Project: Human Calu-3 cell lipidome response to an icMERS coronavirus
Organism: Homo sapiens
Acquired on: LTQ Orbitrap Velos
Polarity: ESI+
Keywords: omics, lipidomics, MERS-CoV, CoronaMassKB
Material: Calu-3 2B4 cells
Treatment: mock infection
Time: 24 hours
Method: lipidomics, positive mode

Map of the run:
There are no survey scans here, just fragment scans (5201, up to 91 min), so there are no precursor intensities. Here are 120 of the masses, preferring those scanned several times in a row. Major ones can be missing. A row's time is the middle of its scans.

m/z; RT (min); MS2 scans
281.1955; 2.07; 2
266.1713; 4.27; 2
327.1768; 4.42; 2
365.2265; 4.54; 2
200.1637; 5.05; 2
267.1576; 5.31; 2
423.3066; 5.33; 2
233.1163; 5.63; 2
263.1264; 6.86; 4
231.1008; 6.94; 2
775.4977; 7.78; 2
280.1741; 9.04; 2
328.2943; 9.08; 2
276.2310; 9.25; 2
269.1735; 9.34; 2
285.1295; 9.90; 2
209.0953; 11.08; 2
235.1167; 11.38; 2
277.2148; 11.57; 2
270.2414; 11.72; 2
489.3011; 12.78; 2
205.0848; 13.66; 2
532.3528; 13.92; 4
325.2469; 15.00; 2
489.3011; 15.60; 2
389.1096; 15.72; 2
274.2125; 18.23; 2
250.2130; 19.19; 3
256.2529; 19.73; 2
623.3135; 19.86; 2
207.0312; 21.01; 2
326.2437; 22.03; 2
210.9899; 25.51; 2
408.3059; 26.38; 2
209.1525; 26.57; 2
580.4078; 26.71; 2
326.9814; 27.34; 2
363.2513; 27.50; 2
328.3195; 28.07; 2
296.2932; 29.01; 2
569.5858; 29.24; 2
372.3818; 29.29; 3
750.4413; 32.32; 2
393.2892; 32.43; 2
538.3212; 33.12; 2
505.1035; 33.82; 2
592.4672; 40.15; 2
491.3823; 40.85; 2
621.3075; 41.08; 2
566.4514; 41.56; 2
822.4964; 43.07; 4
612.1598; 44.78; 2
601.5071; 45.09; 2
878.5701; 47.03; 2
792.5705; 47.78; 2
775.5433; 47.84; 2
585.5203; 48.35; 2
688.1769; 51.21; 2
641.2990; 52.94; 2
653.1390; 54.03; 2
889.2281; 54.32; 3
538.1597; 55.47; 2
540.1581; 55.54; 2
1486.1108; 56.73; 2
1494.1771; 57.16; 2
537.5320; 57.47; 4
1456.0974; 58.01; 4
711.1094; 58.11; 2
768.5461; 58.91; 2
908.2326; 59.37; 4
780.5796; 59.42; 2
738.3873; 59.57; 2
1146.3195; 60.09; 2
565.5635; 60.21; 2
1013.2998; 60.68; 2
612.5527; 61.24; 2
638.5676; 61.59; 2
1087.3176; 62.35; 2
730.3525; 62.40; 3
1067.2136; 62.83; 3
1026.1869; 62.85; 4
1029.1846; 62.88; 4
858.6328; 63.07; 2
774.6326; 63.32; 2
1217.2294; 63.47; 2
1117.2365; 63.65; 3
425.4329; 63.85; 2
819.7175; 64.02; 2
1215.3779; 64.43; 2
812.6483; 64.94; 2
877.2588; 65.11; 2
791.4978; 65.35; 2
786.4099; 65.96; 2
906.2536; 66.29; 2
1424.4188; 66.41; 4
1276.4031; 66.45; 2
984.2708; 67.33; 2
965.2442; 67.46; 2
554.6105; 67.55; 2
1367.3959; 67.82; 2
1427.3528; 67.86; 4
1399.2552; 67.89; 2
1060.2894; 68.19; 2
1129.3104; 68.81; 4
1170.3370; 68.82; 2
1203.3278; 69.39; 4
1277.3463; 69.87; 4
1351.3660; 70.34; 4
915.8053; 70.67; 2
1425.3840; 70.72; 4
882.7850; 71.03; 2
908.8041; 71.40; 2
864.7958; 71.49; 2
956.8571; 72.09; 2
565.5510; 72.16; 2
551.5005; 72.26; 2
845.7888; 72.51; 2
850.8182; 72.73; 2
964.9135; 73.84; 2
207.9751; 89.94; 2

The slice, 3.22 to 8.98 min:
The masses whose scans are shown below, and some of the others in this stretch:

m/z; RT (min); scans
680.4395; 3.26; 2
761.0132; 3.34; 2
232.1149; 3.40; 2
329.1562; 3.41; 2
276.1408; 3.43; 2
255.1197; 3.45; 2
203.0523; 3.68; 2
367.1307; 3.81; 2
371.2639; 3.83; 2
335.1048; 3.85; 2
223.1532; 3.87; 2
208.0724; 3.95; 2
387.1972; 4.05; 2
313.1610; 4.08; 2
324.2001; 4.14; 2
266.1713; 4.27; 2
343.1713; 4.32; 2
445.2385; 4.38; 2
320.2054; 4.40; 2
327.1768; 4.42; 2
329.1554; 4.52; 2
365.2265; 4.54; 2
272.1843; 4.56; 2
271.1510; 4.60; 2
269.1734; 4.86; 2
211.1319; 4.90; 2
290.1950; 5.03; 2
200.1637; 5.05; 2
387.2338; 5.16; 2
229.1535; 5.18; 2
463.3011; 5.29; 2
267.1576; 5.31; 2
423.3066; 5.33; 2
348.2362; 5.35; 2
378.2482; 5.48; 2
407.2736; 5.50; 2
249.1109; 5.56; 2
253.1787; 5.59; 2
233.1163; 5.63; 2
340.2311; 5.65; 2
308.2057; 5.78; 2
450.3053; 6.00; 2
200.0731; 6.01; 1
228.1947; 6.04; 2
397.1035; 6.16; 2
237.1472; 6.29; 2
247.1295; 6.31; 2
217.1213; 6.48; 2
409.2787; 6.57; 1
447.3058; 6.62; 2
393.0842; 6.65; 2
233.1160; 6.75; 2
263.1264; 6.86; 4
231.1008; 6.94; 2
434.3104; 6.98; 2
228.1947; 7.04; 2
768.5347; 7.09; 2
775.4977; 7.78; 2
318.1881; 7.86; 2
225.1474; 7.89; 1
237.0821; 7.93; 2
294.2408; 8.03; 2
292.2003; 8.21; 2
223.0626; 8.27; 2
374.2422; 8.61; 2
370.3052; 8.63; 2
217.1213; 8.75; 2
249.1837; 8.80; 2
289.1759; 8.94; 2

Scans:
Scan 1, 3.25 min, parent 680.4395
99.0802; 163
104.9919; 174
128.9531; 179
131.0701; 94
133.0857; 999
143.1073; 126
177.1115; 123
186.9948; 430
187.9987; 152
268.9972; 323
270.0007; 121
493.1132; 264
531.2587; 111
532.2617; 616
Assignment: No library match. Formula: undetermined. Small ions: 133.0857 C6H13O3+, 131.0701 C6H11O3+, 99.0802 C6H11O+. Often a marker: 133.0857 (polyethylene glycol unit); isomers are possible.

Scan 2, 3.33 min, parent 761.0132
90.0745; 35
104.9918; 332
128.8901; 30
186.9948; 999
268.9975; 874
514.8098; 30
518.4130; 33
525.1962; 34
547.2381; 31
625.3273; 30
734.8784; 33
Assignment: Likely salt cluster ion: C18H27O18Na10+. Estimated probability 0.85.

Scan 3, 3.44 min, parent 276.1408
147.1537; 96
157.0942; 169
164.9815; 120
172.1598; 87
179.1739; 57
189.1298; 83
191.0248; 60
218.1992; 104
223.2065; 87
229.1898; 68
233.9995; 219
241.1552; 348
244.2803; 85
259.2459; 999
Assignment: Ion formula probably C10H23NNaO6+. Another ion of the same compound would help confirm this. Some main peaks are unassigned, so the spectrum may be mixed.

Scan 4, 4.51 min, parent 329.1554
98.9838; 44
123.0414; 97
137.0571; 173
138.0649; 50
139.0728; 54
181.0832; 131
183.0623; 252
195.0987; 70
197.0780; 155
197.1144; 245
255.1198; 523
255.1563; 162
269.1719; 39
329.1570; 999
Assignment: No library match. Tentative formulas, best first: C14H26NaO7+, score 0.17. Neutral losses: C2H2O3 to 255.1563, C5H8O4 to 197.1144.

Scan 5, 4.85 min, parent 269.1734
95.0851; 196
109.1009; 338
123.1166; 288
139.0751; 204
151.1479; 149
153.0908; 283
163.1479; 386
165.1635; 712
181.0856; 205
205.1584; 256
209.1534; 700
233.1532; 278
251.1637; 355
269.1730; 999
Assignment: Ion formula C15H25O4+; adduct and structure open. Estimated probability 0.99.
Peak formulas, by exact mass:
269.1730 = C15H25O4+ precursor
251.1637 = C15H23O3+ loss of H2O
233.1532 = C15H21O2+ loss of 2 H2O
209.1534 = C13H21O2+ loss of C2H4O2
205.1584 = C14H21O+ loss of CH2O2 + H2O
181.0856 = C10H13O3+ loss of C5H12O
165.1635 = C12H21+
163.1479 = C12H19+
153.0908 = C9H13O2+
151.1479 = C11H19+
139.0751 = C8H11O2+
123.1166 = C9H15+
109.1009 = C8H13+
95.0851 = C7H11+

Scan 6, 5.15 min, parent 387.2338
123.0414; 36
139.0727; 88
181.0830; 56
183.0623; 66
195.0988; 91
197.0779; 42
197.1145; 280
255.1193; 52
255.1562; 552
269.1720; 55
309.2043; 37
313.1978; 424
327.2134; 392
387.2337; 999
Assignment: C18H36NaO7+; most likely C18H36O7 as [M+Na]+. No structure assigned. Estimated probability 0.72.
Peak formulas, by exact mass:
387.2337 = C18H36NaO7+ precursor
327.2134 = C16H32NaO5+ loss of C2H4O2
313.1978 = C15H30NaO5+ loss of C3H6O2
269.1720 = C13H26NaO4+
255.1562 = C12H24NaO4+
255.1193 = C11H20NaO5+
197.1145 = C9H18NaO3+
197.0779 = C8H14NaO4+
195.0988 = C9H16NaO3+
183.0623 = C7H12NaO4+
181.0830 = C8H14NaO3+
139.0727 = C6H12NaO2+
123.0414 = C5H8NaO2+

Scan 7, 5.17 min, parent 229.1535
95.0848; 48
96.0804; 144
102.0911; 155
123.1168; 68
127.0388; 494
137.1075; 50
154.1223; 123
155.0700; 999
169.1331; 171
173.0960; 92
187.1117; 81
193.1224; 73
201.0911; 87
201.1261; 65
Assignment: Ion formula C11H21N2O3+; adduct and structure open. This scan alone may not settle the call. Estimated probability 0.91.
Peak formulas, by exact mass:
169.1331 = C9H17N2O+ loss of C2H4O2
155.0700 = C8H11O3+ loss of C3H10N2
154.1223 = C9H16NO+ loss of C2H5NO2
137.1075 = C8H13N2+ loss of C3H8O3
127.0388 = C6H7O3+
123.1168 = C9H15+
102.0911 = C5H12NO+
96.0804 = C6H10N+
95.0848 = C7H11+

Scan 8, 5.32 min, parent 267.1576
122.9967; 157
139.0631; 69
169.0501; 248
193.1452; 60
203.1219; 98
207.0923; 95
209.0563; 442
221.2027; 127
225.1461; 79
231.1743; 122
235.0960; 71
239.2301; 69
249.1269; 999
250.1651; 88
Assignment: Ion formula probably C15H23O4+. Some main peaks are unassigned, so the spectrum may be mixed.

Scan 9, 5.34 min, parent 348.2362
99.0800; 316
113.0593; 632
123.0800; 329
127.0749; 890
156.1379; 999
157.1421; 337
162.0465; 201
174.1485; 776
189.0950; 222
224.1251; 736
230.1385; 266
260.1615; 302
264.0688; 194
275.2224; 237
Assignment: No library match. Tentative formulas, best first: C17H34NO6+, score 0.76. Under C17H34NO6+: fragment formulas: 275.2224 C15H31O4+, 230.1385 C11H20NO4+, 174.1485 C9H20NO2+, 156.1379 C9H18NO+, 127.0749 C7H11O2+, 123.0800 C8H11O+, 113.0593 C6H9O2+, 99.0800 C6H11O+.

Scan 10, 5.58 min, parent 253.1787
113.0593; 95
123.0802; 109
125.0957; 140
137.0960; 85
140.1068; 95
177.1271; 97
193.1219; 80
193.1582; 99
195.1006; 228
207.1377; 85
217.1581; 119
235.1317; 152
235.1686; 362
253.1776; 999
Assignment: C15H25O3+; most likely C15H24O3 as [M+H]+. No structure assigned. Estimated probability 0.91.
Peak formulas, by exact mass:
253.1776 = C15H25O3+ precursor
235.1686 = C15H23O2+ loss of H2O
217.1581 = C15H21O+ loss of 2 H2O
207.1377 = C13H19O2+ loss of C2H6O
195.1006 = C11H15O3+ loss of C4H10
193.1582 = C13H21O+ loss of C2H4O2
193.1219 = C12H17O2+ loss of C3H8O
177.1271 = C12H17O+ loss of C3H8O2
137.0960 = C9H13O+
125.0957 = C8H13O+
123.0802 = C8H11O+
113.0593 = C6H9O2+

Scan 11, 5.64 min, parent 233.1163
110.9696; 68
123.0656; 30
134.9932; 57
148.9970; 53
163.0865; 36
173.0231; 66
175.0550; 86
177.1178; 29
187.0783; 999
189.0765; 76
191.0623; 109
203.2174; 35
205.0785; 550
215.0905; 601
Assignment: Ion formula C14H17O3+; adduct and structure open. This scan alone may not settle the call. Some main peaks are unassigned, so the spectrum may be mixed.

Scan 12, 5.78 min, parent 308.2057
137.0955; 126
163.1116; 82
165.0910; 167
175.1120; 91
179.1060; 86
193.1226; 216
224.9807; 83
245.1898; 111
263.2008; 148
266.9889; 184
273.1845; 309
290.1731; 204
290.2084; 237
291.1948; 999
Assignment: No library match. Formula: undetermined. Small ions: 163.1116 C11H15O+.

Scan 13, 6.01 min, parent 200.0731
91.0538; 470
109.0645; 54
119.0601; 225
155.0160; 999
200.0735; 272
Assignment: Ion formula C9H14NO2S+; adduct and structure open. Estimated probability 1.00. Class: Benzene and substituted derivatives.
Peak formulas, by exact mass:
200.0735 = C9H14NO2S+ precursor
155.0160 = C7H7O2S+ loss of C2H7N
109.0645 = C7H9O+ loss of C2H5NOS
91.0538 = C7H7+

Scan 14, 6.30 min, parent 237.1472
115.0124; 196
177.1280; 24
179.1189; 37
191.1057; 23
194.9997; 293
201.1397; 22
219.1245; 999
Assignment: Ion formula C14H21O3+; adduct and structure open. This scan alone may not settle the call. Some main peaks are unassigned, so the spectrum may be mixed.

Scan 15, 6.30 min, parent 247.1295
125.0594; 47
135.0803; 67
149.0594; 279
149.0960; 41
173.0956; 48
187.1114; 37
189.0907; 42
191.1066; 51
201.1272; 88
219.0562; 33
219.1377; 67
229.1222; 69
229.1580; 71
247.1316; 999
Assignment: Ion formula probably C15H19O3+. Estimated probability 0.89.
Peak formulas, by exact mass:
247.1316 = C15H19O3+ precursor
229.1222 = C15H17O2+ loss of H2O
219.1377 = C14H19O2+ loss of CO
201.1272 = C14H17O+ loss of CH2O2
191.1066 = C12H15O2+ loss of C3H4O
189.0907 = C12H13O2+ loss of C3H6O
187.1114 = C13H15O+ loss of C2H4O2
173.0956 = C12H13O+ loss of C3H6O2
149.0960 = C10H13O+ loss of C5H6O2
149.0594 = C9H9O2+ loss of C6H10O
135.0803 = C9H11O+
125.0594 = C7H9O2+

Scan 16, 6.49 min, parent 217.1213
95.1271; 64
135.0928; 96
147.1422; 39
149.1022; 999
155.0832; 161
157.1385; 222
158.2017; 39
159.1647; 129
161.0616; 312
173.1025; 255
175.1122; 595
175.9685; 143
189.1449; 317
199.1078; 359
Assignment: Ion formula probably C14H17O2+. Some main peaks are unassigned, so the spectrum may be mixed.

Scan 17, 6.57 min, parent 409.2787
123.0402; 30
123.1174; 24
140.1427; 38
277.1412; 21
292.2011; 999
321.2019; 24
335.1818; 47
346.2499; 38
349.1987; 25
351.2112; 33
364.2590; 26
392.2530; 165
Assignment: Ion formula probably C21H37N4O4+. Estimated probability 0.69.
Peak formulas, by exact mass:
392.2530 = C21H34N3O4+ loss of NH3
292.2011 = C16H26N3O2+
Structure candidates for C21H36N4O4 [M+H]+, most likely first:
CCCCCCCCCC(=O)NC(Cc1cnc[nH]1)C(=O)NC(C(=O)O)C(C)C (in silico): 0.13
not listed: 0.87

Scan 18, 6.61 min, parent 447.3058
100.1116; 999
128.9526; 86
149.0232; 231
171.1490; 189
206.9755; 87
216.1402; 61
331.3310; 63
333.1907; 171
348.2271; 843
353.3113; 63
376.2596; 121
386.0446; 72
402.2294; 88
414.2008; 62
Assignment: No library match. Tentative formulas, best first: C23H39N6O3+, score 0.10. Small ions: 171.1490 C9H19N2O+, 100.1116 C6H14N+.

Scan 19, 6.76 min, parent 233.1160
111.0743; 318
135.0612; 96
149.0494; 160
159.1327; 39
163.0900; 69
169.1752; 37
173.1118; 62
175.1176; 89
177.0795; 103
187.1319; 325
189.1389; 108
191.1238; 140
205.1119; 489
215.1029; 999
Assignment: Ion formula C14H17O3+; adduct and structure open. This scan alone may not settle the call. Some main peaks are unassigned, so the spectrum may be mixed.

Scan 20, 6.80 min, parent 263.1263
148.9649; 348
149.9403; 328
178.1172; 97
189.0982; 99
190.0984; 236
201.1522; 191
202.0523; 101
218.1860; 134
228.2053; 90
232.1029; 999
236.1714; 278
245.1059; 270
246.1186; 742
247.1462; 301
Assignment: Ion formula probably C15H19O4+. Some main peaks are unassigned, so the spectrum may be mixed.

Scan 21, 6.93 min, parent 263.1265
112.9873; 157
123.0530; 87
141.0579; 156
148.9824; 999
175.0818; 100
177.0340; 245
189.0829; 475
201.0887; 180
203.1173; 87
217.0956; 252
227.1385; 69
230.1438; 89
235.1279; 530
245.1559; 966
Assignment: Ion formula C15H19O4+; adduct and structure open. This scan alone may not settle the call. Some main peaks are unassigned, so the spectrum may be mixed.

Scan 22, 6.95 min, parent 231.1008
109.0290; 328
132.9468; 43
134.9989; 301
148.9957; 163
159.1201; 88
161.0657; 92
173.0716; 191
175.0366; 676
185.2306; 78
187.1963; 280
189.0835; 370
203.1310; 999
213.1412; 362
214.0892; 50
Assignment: Ion formula C14H15O3+; adduct and structure open. This scan alone may not settle the call. Some main peaks are unassigned, so the spectrum may be mixed.

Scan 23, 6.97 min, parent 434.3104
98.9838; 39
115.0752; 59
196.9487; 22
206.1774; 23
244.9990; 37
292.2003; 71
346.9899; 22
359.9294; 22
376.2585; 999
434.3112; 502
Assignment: C23H40N5O3+; most likely C23H39N5O3 as [M+H]+. No structure assigned. This scan alone may not settle the call. Estimated probability 0.71.
Peak formulas, by exact mass:
434.3112 = C23H40N5O3+ precursor
376.2585 = C21H34N3O3+ loss of C2H6N2
292.2003 = C16H26N3O2+
115.0752 = C6H11O2+

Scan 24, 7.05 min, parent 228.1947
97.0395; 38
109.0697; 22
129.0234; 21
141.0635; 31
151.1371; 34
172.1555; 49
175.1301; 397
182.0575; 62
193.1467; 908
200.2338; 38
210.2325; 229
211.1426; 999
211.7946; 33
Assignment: Ion formula C13H26NO2+; adduct and structure open. This scan alone may not settle the call. Some main peaks are unassigned, so the spectrum may be mixed.

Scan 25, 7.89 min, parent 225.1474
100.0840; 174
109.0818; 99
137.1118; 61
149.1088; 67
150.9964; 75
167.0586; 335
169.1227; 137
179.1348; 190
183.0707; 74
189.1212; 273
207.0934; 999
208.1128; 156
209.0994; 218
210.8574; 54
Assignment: Ion formula probably C13H21O3+. Another ion of the same compound would help confirm this. Some main peaks are unassigned, so the spectrum may be mixed.

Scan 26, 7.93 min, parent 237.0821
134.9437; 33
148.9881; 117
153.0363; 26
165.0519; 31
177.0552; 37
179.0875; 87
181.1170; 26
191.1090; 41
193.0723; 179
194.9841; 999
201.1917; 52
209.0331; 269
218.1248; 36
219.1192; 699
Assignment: Likely inorganic or metal-containing ion. This scan alone may not settle the call. Estimated probability 0.70.

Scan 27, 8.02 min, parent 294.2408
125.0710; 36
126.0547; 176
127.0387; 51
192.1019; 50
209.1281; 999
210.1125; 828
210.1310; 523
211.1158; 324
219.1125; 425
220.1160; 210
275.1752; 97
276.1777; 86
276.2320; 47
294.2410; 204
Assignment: Ion formula probably C18H32NO2+. This scan alone may not settle the call.

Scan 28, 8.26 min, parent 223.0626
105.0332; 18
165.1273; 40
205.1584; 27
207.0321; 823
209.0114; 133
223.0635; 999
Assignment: Likely siloxane background ion. Estimated probability 0.95.

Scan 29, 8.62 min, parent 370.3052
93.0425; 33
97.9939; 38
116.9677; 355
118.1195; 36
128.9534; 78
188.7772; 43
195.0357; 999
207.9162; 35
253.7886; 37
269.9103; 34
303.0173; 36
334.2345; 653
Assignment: Ion formula probably C20H40N3O3+. This scan alone may not settle the call. Some main peaks are unassigned, so the spectrum may be mixed.

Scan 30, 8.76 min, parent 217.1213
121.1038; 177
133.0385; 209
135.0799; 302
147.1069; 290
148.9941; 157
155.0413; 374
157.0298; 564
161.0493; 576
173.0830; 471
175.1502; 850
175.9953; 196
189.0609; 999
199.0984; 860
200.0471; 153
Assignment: Ion formula C14H17O2+; adduct and structure open. This scan alone may not settle the call. Some main peaks are unassigned, so the spectrum may be mixed.

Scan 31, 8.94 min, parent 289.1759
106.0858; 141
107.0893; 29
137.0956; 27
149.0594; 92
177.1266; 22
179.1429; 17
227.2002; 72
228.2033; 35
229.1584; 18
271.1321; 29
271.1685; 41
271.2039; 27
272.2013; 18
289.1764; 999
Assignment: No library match. Formula: undetermined. Small ions: 106.0858 C4H12NO2+.

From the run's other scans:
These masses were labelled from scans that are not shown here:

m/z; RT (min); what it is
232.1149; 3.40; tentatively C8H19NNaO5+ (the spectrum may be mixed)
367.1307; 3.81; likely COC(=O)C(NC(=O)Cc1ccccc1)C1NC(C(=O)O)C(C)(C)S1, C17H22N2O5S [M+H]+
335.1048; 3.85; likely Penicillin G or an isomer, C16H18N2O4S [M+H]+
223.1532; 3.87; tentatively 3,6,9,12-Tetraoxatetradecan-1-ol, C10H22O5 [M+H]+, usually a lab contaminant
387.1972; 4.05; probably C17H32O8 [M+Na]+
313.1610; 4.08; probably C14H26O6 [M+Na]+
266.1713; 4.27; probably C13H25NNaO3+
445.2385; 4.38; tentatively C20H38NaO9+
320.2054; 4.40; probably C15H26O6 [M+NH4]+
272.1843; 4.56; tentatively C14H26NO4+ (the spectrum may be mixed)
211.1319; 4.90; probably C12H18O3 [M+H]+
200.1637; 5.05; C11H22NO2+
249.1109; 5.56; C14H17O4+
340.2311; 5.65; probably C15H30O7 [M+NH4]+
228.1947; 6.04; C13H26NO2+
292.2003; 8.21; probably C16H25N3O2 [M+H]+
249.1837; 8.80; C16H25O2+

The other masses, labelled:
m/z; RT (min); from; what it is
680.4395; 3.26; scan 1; unknown
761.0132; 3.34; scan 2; probably a salt cluster ion
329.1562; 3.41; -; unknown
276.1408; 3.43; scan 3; tentatively C10H23NNaO6+ (the spectrum may be mixed)
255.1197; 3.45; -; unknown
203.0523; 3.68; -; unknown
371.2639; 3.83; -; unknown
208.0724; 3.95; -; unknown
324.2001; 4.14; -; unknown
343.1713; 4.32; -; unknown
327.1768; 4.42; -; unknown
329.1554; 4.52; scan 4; unknown
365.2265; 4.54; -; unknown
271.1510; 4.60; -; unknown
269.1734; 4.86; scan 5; C15H25O4+
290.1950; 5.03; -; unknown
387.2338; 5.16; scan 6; probably C18H36O7 [M+Na]+
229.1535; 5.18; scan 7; probably C11H21N2O3+
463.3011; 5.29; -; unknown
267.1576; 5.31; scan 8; tentatively C15H23O4+ (the spectrum may be mixed)
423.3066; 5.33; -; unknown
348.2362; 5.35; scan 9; unknown
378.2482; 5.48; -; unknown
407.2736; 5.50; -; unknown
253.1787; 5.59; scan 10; probably C15H24O3 [M+H]+
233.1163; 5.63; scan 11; probably C14H17O3+ (the spectrum may be mixed)
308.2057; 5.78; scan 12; unknown
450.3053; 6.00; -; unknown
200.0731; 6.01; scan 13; C9H14NO2S+
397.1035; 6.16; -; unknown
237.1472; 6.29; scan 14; probably C14H21O3+ (the spectrum may be mixed)
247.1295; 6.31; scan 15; tentatively C15H19O3+
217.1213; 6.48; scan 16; tentatively C14H17O2+ (the spectrum may be mixed)
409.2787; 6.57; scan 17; tentatively C21H37N4O4+
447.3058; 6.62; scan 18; unknown
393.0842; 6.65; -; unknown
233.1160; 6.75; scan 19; probably C14H17O3+ (the spectrum may be mixed)
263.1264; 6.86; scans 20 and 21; tentatively C15H19O4+ (the spectrum may be mixed)
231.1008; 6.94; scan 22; probably C14H15O3+ (the spectrum may be mixed)
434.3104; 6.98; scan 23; probably C23H39N5O3 [M+H]+
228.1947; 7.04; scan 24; probably C13H26NO2+ (the spectrum may be mixed)
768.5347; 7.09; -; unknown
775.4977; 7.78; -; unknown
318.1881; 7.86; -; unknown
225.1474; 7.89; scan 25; tentatively C13H21O3+ (the spectrum may be mixed)
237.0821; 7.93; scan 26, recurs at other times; probably an inorganic or metal-containing ion (perhaps background, or a peak's tail)
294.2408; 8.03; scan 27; tentatively C18H32NO2+
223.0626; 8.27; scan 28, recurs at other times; probably a siloxane background ion (perhaps background, or a peak's tail)
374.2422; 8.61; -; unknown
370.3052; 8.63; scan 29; tentatively C20H40N3O3+ (the spectrum may be mixed)
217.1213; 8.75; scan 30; probably C14H17O2+ (the spectrum may be mixed)
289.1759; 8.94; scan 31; unknown